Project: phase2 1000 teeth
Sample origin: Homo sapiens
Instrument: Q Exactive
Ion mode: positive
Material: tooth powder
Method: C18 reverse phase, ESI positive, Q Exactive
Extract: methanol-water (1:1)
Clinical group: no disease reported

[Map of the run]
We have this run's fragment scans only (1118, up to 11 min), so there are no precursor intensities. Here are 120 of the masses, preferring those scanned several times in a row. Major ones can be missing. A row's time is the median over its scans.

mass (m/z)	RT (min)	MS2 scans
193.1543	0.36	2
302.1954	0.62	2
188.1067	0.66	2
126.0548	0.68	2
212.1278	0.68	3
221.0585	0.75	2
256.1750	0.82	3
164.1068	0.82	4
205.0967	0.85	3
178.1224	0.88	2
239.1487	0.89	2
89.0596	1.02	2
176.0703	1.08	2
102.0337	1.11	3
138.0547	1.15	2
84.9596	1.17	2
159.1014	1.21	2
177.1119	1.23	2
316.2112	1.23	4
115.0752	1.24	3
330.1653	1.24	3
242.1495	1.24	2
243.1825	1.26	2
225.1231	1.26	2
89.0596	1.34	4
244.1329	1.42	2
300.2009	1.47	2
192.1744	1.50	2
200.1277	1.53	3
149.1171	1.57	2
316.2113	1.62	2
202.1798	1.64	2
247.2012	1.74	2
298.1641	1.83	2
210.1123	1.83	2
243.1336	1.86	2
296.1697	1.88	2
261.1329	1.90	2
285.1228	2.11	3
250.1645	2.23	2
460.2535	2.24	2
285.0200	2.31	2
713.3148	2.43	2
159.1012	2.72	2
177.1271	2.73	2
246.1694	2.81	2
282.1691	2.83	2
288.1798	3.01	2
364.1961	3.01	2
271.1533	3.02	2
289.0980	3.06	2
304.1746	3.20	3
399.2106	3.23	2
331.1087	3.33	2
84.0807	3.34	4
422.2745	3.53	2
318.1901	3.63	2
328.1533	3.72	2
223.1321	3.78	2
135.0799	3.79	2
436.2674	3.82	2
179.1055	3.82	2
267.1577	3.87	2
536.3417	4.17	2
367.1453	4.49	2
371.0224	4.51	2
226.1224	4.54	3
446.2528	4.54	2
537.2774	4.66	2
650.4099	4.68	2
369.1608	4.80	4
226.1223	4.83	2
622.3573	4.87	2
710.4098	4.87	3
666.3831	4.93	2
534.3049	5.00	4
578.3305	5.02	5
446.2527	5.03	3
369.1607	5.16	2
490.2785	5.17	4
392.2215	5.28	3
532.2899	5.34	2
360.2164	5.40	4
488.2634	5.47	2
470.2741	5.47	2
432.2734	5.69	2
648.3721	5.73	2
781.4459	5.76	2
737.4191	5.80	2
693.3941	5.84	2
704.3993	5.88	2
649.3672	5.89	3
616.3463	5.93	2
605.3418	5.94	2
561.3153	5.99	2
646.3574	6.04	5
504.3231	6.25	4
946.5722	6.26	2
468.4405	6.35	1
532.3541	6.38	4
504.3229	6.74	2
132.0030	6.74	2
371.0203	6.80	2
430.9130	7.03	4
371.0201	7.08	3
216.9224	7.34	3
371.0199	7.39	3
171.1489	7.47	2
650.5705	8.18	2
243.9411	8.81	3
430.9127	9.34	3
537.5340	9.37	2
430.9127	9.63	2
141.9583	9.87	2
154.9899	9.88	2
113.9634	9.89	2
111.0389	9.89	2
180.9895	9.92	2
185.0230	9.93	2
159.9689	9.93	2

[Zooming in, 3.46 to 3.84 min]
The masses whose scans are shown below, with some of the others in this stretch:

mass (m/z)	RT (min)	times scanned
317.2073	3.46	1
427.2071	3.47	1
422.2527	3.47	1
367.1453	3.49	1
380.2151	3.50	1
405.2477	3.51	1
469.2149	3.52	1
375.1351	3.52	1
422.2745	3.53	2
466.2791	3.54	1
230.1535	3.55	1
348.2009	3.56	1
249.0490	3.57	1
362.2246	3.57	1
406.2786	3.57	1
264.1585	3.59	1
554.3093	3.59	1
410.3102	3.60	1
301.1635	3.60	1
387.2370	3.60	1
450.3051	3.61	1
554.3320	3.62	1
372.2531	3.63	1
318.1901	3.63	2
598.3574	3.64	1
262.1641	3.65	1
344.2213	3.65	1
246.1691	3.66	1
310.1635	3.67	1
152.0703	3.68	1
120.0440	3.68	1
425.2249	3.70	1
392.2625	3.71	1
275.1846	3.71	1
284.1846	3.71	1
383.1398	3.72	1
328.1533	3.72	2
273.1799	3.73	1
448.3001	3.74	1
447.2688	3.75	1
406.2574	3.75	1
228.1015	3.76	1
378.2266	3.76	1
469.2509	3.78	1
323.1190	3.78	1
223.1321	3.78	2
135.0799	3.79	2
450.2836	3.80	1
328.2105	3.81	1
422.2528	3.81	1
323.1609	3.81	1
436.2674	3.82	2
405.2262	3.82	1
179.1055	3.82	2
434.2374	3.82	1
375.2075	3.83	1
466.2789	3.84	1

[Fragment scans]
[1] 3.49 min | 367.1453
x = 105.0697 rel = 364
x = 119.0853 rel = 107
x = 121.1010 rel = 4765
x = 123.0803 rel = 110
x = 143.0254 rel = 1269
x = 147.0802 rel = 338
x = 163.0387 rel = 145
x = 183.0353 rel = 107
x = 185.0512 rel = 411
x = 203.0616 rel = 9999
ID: Low-mass fragments fit 121.1010 C9H13+. Formula candidates: C21H20FN2O3+ 0.31. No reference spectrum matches.

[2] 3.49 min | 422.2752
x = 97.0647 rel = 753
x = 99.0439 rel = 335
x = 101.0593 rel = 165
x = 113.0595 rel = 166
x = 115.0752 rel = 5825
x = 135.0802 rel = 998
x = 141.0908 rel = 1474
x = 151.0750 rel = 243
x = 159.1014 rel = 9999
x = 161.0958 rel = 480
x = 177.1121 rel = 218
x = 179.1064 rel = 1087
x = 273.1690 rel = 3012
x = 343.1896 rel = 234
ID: Assigned ions: 273.1690 C14H25O5+, 179.1064 C11H15O2+, 159.1014 C8H15O3+, 141.0908 C8H13O2+, 135.0802 C9H11O+, 115.0752 C6H11O2+. Likely formula C20H36O8 ([M+NH4]+, ion C20H40NO8+). (p = 0.93).
Possible structures for C20H36O8 [M+NH4]+ (probability): O=C(CCCCCOC(=O)CCCCCOC(=O)CCCCCO)OCCO: 0.14 | O=C(CCCCCO)OCCCCCC(=O)OCCOC(=O)CCCCCO (in silico): 0.05 | something else: 0.81

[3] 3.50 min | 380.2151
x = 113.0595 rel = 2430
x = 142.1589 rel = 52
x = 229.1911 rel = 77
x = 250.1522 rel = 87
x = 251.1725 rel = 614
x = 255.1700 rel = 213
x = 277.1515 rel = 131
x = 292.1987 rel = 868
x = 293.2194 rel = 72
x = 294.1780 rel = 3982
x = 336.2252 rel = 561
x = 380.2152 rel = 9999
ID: Losses from the precursor: CO2 to 336.2252, C5H7NO3 to 251.1725. Fragment formulas: 294.1780 C13H25N3NaO3+, 113.0595 C6H9O2+. Tentative composition C17H31N3NaO5+. (p = 0.68)

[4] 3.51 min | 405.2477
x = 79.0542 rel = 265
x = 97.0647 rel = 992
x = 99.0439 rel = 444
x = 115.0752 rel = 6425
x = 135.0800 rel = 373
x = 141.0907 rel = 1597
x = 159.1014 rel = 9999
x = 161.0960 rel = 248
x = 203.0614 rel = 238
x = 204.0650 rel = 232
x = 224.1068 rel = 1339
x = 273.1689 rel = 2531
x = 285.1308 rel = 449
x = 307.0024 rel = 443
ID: Comes out with scan 2, and the two masses fit one molecule, C20H36O8, as [M+NH4]+ there and [M+H]+ here. So this ion is probably C20H37O8+.

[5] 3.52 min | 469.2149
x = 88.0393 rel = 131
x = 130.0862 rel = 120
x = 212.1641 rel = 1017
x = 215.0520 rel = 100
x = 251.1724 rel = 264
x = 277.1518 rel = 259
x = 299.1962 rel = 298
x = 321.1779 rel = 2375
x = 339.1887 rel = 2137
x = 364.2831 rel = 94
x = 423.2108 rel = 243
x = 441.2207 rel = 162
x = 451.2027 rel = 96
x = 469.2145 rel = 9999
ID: Losses from the precursor: CH2O2 to 423.2108. Fragments: 339.1887 C15H28N2NaO5+, 321.1779 C15H26N2NaO4+. Likely formula C20H34N2O9 ([M+Na]+, ion C20H34N2NaO9+). (p = 0.87) Likely class: Carboxylic acids and derivatives.

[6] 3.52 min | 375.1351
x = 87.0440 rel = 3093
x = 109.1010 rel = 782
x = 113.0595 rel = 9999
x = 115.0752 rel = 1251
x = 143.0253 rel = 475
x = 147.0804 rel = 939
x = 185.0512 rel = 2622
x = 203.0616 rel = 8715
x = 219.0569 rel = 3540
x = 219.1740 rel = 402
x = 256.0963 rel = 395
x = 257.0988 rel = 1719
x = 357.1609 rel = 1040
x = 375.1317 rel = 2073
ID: Formula candidates: C20H24O5P+ 0.65. Under C20H24O5P+: assigned product ions: 147.0804 C10H11O+, 115.0752 C6H11O2+, 113.0595 C6H9O2+, 87.0440 C4H7O2+. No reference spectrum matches.

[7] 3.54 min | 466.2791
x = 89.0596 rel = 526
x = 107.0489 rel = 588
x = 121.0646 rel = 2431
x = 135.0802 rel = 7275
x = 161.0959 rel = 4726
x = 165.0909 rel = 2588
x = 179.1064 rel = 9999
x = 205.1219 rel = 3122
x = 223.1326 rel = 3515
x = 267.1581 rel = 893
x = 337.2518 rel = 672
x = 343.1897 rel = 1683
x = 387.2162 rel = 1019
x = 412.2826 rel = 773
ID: Assigned product ions: 223.1326 C13H19O3+, 179.1064 C11H15O2+, 161.0959 C11H13O+, 135.0802 C9H11O+. Tentatively CC(C)(c1ccc(OCCOCCO)cc1)c1ccc(OCCOCCO)c(CCO)c1 or a related isomer (C25H36O7, [M+NH4]+). (p = 0.51)

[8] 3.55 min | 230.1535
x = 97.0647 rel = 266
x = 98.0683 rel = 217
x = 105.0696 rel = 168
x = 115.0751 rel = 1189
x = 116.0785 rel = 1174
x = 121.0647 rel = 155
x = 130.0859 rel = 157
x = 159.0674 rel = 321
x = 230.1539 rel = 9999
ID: Fragment formulas: 121.0647 C8H9O+, 105.0696 C8H9+, 97.0647 C6H9O+. Tentative composition C15H20NO+.

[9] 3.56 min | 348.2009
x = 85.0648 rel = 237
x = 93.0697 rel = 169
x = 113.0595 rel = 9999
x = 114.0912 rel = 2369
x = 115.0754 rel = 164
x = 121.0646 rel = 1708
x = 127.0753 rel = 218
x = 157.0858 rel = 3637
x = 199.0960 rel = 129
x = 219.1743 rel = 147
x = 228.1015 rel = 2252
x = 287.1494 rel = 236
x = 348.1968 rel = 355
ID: Peaks explained: 157.0858 C8H13O3+, 121.0646 C8H9O+, 114.0912 C6H12NO+, 113.0595 C6H9O2+. Tentative composition C16H30NO7+. (p = 0.74)

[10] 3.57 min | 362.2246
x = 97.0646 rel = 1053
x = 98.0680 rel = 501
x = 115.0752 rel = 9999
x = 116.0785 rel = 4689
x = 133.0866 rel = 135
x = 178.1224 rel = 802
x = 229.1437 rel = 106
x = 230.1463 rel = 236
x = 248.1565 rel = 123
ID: Low-mass fragments fit 115.0752 C6H11O2+, 97.0646 C6H9O+. No formula scored well. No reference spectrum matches.

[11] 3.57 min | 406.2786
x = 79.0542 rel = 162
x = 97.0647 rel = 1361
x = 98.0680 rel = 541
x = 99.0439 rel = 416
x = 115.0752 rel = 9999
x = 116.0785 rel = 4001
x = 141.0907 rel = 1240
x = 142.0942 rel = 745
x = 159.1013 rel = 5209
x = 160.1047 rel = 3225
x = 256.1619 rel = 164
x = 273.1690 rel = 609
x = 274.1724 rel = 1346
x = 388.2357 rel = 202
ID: Peaks explained: 159.1013 C8H15O3+, 115.0752 C6H11O2+. Tentative composition C20H40NO7+. (p = 0.63)

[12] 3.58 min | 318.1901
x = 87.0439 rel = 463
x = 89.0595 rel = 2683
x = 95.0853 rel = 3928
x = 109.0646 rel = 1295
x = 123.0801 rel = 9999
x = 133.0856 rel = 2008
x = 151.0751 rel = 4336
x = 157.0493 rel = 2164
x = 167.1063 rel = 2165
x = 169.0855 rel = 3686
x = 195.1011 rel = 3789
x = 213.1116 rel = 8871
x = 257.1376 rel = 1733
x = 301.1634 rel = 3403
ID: Fragments: 213.1116 C11H17O4+, 151.0751 C9H11O2+, 123.0801 C8H11O+. Likely formula C15H24O6 ([M+NH4]+, ion C15H28NO6+). (p = 0.86)

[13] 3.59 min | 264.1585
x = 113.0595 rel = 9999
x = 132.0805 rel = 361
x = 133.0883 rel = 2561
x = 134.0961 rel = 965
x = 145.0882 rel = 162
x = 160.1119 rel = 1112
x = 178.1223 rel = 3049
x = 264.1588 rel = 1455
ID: Peaks explained: 178.1223 C11H16NO+, 160.1119 C11H14N+, 134.0961 C9H12N+, 113.0595 C6H9O2+. The ion is C15H22NO3+. (p = 0.99)

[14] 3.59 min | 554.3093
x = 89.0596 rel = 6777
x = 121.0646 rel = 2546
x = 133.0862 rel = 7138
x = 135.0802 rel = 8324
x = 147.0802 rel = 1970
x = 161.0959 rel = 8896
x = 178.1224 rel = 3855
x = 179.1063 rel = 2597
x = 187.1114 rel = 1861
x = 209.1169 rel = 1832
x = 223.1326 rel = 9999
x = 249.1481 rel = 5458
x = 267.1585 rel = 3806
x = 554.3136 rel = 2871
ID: Formula candidates: C32H44NO7+ 0.90. Top candidate: [M+H]+ of C32H43NO7. Under C32H44NO7+: assigned product ions: 267.1585 C15H23O4+, 249.1481 C15H21O3+, 223.1326 C13H19O3+, 178.1224 C11H16NO+, 161.0959 C11H13O+, 135.0802 C9H11O+. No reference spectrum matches.

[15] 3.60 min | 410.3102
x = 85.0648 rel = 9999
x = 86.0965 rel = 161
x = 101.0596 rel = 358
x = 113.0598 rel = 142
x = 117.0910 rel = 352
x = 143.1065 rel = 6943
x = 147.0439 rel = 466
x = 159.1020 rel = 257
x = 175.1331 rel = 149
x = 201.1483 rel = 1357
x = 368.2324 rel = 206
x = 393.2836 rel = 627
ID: Assigned ions: 393.2836 C20H41O7+, 201.1483 C11H21O3+, 147.0439 C9H7O2+, 143.1065 C8H15O2+, 85.0648 C5H9O+. Tentative composition C20H44NO7+. (p = 0.74)

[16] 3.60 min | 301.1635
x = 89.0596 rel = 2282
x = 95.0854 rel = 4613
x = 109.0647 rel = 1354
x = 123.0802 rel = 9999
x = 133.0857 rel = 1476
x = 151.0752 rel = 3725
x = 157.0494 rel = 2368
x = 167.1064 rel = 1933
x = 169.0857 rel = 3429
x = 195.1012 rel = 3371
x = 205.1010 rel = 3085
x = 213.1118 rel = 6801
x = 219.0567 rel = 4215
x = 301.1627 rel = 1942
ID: Appears at about the same time as scan 12, and together they fit one molecule, C15H24O6, as [M+NH4]+ there and [M+H]+ here. Going by this scan only: Low-mass fragments fit 157.0494 C7H9O4+, 133.0857 C6H13O3+, 123.0802 C8H11O+, 95.0854 C7H11+, 89.0596 C4H9O2+. Formula candidates: C15H25O6+ 0.39. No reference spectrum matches.

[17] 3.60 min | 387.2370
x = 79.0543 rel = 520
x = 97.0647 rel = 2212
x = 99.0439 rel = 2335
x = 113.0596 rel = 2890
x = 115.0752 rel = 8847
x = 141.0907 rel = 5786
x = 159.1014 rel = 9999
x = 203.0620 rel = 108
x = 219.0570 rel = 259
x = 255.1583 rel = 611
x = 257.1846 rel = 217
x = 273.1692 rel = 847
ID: Appears at about the same time as scan 2, and the two masses fit one molecule, C20H36O8, as [M+NH4]+ there and [M+H-H2O]+ here. The ion is then C20H35O7+.

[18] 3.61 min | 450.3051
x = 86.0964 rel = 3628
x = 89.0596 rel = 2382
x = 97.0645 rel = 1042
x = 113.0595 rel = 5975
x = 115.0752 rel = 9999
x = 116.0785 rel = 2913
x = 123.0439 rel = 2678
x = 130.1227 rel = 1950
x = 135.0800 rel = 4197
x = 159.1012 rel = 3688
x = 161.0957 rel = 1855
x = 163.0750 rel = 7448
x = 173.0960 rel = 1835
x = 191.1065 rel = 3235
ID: Formula candidates: C22H44NO8+ 0.76. Under C22H44NO8+: peaks explained: 163.0750 C10H11O2+, 115.0752 C6H11O2+, 113.0595 C6H9O2+. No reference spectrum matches.

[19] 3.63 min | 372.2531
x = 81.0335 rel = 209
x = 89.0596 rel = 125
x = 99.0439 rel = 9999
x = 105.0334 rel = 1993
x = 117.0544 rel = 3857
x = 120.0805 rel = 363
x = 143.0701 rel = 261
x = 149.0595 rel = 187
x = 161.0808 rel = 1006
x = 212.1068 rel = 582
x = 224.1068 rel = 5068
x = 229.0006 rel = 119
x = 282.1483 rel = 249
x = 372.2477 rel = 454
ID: Low-mass fragments fit 161.0808 C7H13O4+, 117.0544 C5H9O3+, 99.0439 C5H7O2+. Formula candidates: C23H34NO3+ 0.45. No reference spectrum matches.

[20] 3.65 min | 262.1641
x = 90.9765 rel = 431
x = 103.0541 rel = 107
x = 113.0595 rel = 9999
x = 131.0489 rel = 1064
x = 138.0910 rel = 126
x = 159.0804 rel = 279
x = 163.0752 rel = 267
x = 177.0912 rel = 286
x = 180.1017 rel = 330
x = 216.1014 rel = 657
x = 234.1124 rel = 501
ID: Tentative composition C12H24NO5+. Another ion of the same compound would help confirm this. (p = 0.51)

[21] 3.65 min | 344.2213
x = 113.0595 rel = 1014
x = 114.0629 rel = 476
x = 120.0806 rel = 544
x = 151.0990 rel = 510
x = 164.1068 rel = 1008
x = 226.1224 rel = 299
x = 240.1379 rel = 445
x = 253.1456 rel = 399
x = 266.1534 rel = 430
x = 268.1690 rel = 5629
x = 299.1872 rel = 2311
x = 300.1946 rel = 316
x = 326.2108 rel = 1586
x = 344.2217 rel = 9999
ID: Fragment formulas: 326.2108 C21H28NO2+, 268.1690 C18H22NO+. Likely formula C21H29NO3 ([M+H]+, ion C21H30NO3+). (p = 0.96)

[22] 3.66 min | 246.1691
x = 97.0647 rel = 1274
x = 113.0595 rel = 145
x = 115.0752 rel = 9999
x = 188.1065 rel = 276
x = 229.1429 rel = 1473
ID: Peaks explained: 229.1429 C12H21O4+, 115.0752 C6H11O2+, 97.0647 C6H9O+. The ion is C12H24NO4+. (p = 0.99) Likely class: Carboxylic acids and derivatives.

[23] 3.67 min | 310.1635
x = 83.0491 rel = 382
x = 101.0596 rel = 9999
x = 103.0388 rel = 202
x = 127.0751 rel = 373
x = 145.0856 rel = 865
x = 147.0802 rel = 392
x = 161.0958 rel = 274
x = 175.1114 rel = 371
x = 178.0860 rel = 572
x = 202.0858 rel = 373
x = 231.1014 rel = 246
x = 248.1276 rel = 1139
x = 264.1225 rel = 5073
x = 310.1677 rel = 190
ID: Assigned ions: 264.1225 C14H18NO4+, 248.1276 C14H18NO3+, 178.0860 C10H12NO2+, 145.0856 C7H13O3+, 101.0596 C5H9O2+. The ion is C16H24NO5+. (p = 0.97)

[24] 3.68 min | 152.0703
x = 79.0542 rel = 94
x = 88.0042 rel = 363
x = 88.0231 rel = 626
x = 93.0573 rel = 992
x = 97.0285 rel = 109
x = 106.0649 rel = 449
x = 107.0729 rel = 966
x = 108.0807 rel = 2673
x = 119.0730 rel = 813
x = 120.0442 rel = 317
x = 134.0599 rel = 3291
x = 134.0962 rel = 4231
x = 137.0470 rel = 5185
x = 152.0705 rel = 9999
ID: Fragments: 134.0599 C8H8NO+, 108.0807 C7H10N+. The ion is C8H10NO2+. (p = 1.00) Likely class: Benzene and substituted derivatives. May be an in-source fragment.

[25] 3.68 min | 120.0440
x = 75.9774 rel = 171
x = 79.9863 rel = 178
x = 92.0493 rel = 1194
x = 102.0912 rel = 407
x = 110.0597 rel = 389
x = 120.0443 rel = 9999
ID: Likely formula C7H5NO ([M+H]+, ion C7H6NO+). (p = 0.96).
Possible structures for C7H5NO [M+H]+ (probability): Anthranil, c1ccc2nocc2c1: 0.32 | 2-Hydroxybenzonitrile, N#Cc1ccccc1O: 0.05 | Benzisoxazole, c1ccc2oncc2c1: 0.05 | something else: 0.58

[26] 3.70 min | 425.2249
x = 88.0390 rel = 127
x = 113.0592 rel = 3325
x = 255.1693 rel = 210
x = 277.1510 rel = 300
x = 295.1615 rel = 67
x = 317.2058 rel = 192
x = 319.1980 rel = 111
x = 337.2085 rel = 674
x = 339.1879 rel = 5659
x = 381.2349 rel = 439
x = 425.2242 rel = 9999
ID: Likely formula C19H34N2O7 ([M+Na]+, ion C19H34N2NaO7+). (p = 0.88). Likely class: Carboxylic acids and derivatives.
Possible structures for C19H34N2O7 [M+Na]+ (probability): C=C(C)C(=O)OCCOC(=O)NCC(C)(C)CC(C)CCNC(=O)OCCO: 0.11 | C=C(C)C(=O)OCCOC(=O)NCCC(C)CC(C)(C)CNC(=O)OCCO: 0.09 | C=C(C)C(=O)OCCOC(=O)NCC(C)CC(C)(C)CCNC(=O)OCCO (in silico): 0.07 | C=C(C)C(=O)OCCOC(=O)NCCC(C)(C)CC(C)CNC(=O)OCCO (in silico): 0.06 | something else: 0.67

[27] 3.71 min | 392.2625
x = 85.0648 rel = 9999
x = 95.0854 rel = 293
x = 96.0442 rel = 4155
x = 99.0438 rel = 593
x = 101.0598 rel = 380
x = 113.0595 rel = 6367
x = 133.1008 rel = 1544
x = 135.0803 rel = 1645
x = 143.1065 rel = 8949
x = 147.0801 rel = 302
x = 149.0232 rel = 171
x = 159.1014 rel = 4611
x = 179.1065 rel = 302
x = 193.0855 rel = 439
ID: Likely formula C19H37NO7 ([M+H]+, ion C19H38NO7+). A better scan would help confirm this. (p = 0.85).
Possible structures for C19H37NO7 [M+H]+ (probability): CCCCCCCCCCC(O)CC(=O)NC1C(O)OC(CO)C(O)C1O (in silico): 0.09 | CCCCCCCCCCCCOC(=O)NC1C(O)OC(CO)C(O)C1O: 0.03 | something else: 0.88

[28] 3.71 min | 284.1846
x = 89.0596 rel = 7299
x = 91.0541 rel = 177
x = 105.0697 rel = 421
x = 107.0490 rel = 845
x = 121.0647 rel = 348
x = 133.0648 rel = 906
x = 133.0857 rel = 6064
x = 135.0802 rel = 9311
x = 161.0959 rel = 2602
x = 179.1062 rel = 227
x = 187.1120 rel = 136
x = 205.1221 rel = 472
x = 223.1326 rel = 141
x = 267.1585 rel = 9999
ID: Assigned product ions: 267.1585 C15H23O4+, 205.1221 C13H17O2+, 135.0802 C9H11O+, 133.0648 C9H9O+, 107.0490 C7H7O+, 105.0697 C8H9+. Likely formula C15H22O4 ([M+NH4]+, ion C15H26NO4+). (p = 0.81)

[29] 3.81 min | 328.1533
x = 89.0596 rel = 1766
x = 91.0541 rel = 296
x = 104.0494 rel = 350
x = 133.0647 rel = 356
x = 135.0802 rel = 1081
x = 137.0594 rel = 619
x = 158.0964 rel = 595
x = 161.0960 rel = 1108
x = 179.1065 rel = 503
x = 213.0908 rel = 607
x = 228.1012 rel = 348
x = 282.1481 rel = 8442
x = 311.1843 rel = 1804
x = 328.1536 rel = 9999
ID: Fragments: 282.1481 C18H20NO2+, 213.0908 C14H13O2+, 161.0960 C11H13O+, 158.0964 C11H12N+, 137.0594 C8H9O2+, 135.0802 C9H11O+. Likely formula C19H21NO4 ([M+H]+, ion C19H22NO4+). (p = 0.95)

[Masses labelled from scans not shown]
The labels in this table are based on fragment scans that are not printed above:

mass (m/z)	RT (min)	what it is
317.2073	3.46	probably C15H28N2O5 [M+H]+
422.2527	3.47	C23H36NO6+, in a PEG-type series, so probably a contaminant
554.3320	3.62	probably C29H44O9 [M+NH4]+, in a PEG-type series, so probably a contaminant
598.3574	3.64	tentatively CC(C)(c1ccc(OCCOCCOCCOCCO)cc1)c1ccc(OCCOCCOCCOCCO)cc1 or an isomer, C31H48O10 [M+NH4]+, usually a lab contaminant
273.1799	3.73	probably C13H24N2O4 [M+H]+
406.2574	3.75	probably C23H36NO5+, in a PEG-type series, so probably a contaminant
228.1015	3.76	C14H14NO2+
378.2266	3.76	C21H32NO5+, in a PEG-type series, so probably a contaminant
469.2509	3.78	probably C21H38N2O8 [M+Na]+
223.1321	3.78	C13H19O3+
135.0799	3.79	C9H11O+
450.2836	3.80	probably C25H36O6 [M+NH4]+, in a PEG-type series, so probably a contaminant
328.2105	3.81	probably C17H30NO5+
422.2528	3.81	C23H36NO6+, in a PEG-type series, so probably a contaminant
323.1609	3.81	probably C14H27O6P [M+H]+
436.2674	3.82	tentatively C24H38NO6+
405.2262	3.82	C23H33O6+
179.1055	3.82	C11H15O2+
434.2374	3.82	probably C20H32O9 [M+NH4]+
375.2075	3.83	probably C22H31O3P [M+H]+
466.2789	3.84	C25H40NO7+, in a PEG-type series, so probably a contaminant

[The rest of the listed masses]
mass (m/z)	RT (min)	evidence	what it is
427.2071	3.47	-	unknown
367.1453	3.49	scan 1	unknown
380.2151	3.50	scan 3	tentatively C17H31N3NaO5+
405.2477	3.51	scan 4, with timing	probably [M+H]+ of the molecule that gives 422.2745 (C20H36O8)
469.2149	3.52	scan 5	probably C20H34N2O9 [M+Na]+
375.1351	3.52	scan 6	unknown
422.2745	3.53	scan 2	probably C20H36O8 [M+NH4]+
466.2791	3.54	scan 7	tentatively CC(C)(c1ccc(OCCOCCO)cc1)c1ccc(OCCOCCO)c(CCO)c1 or an isomer, C25H36O7 [M+NH4]+, though it lies in a PEG-type series
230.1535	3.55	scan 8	tentatively C15H20NO+
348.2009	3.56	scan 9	tentatively C16H30NO7+
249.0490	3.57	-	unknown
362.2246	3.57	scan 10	unknown
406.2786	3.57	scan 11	tentatively C20H40NO7+
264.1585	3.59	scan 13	C15H22NO3+
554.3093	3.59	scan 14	unknown
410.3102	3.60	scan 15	tentatively C20H44NO7+
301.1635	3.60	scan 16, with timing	probably [M+H]+ of the molecule that gives 318.1901 (C15H24O6)
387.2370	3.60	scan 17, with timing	probably [M+H-H2O]+ of the molecule that gives 422.2745 (C20H36O8)
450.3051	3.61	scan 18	unknown
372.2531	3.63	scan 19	unknown
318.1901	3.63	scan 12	probably C15H24O6 [M+NH4]+
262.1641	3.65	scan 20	tentatively C12H24NO5+
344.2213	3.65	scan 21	probably C21H29NO3 [M+H]+
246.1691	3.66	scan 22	C12H24NO4+
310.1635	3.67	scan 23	C16H24NO5+
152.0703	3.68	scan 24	C8H10NO2+
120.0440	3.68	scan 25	probably C7H5NO [M+H]+
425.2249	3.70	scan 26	probably C19H34N2O7 [M+Na]+
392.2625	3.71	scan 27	probably C19H37NO7 [M+H]+
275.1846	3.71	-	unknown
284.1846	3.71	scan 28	probably C15H22O4 [M+NH4]+
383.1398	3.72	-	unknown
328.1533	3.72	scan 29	probably C19H21NO4 [M+H]+
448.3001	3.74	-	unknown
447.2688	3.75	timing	probably [M+H]+ of the molecule that gives 469.2509 (C21H38N2O8)
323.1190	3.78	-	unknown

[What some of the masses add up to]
- At 3.53 min, 3 masses probably come from one molecule, C20H36O8: 422.2745 [M+NH4]+, 405.2477 [M+H]+ and 387.2370 [M+H-H2O]+.
- At 3.63 min, 2 masses probably come from one molecule, C15H24O6: 318.1901 [M+NH4]+ and 301.1635 [M+H]+.
- At 3.78 min, 2 masses probably come from one molecule, C21H38N2O8: 469.2509 [M+Na]+ and 447.2688 [M+H]+.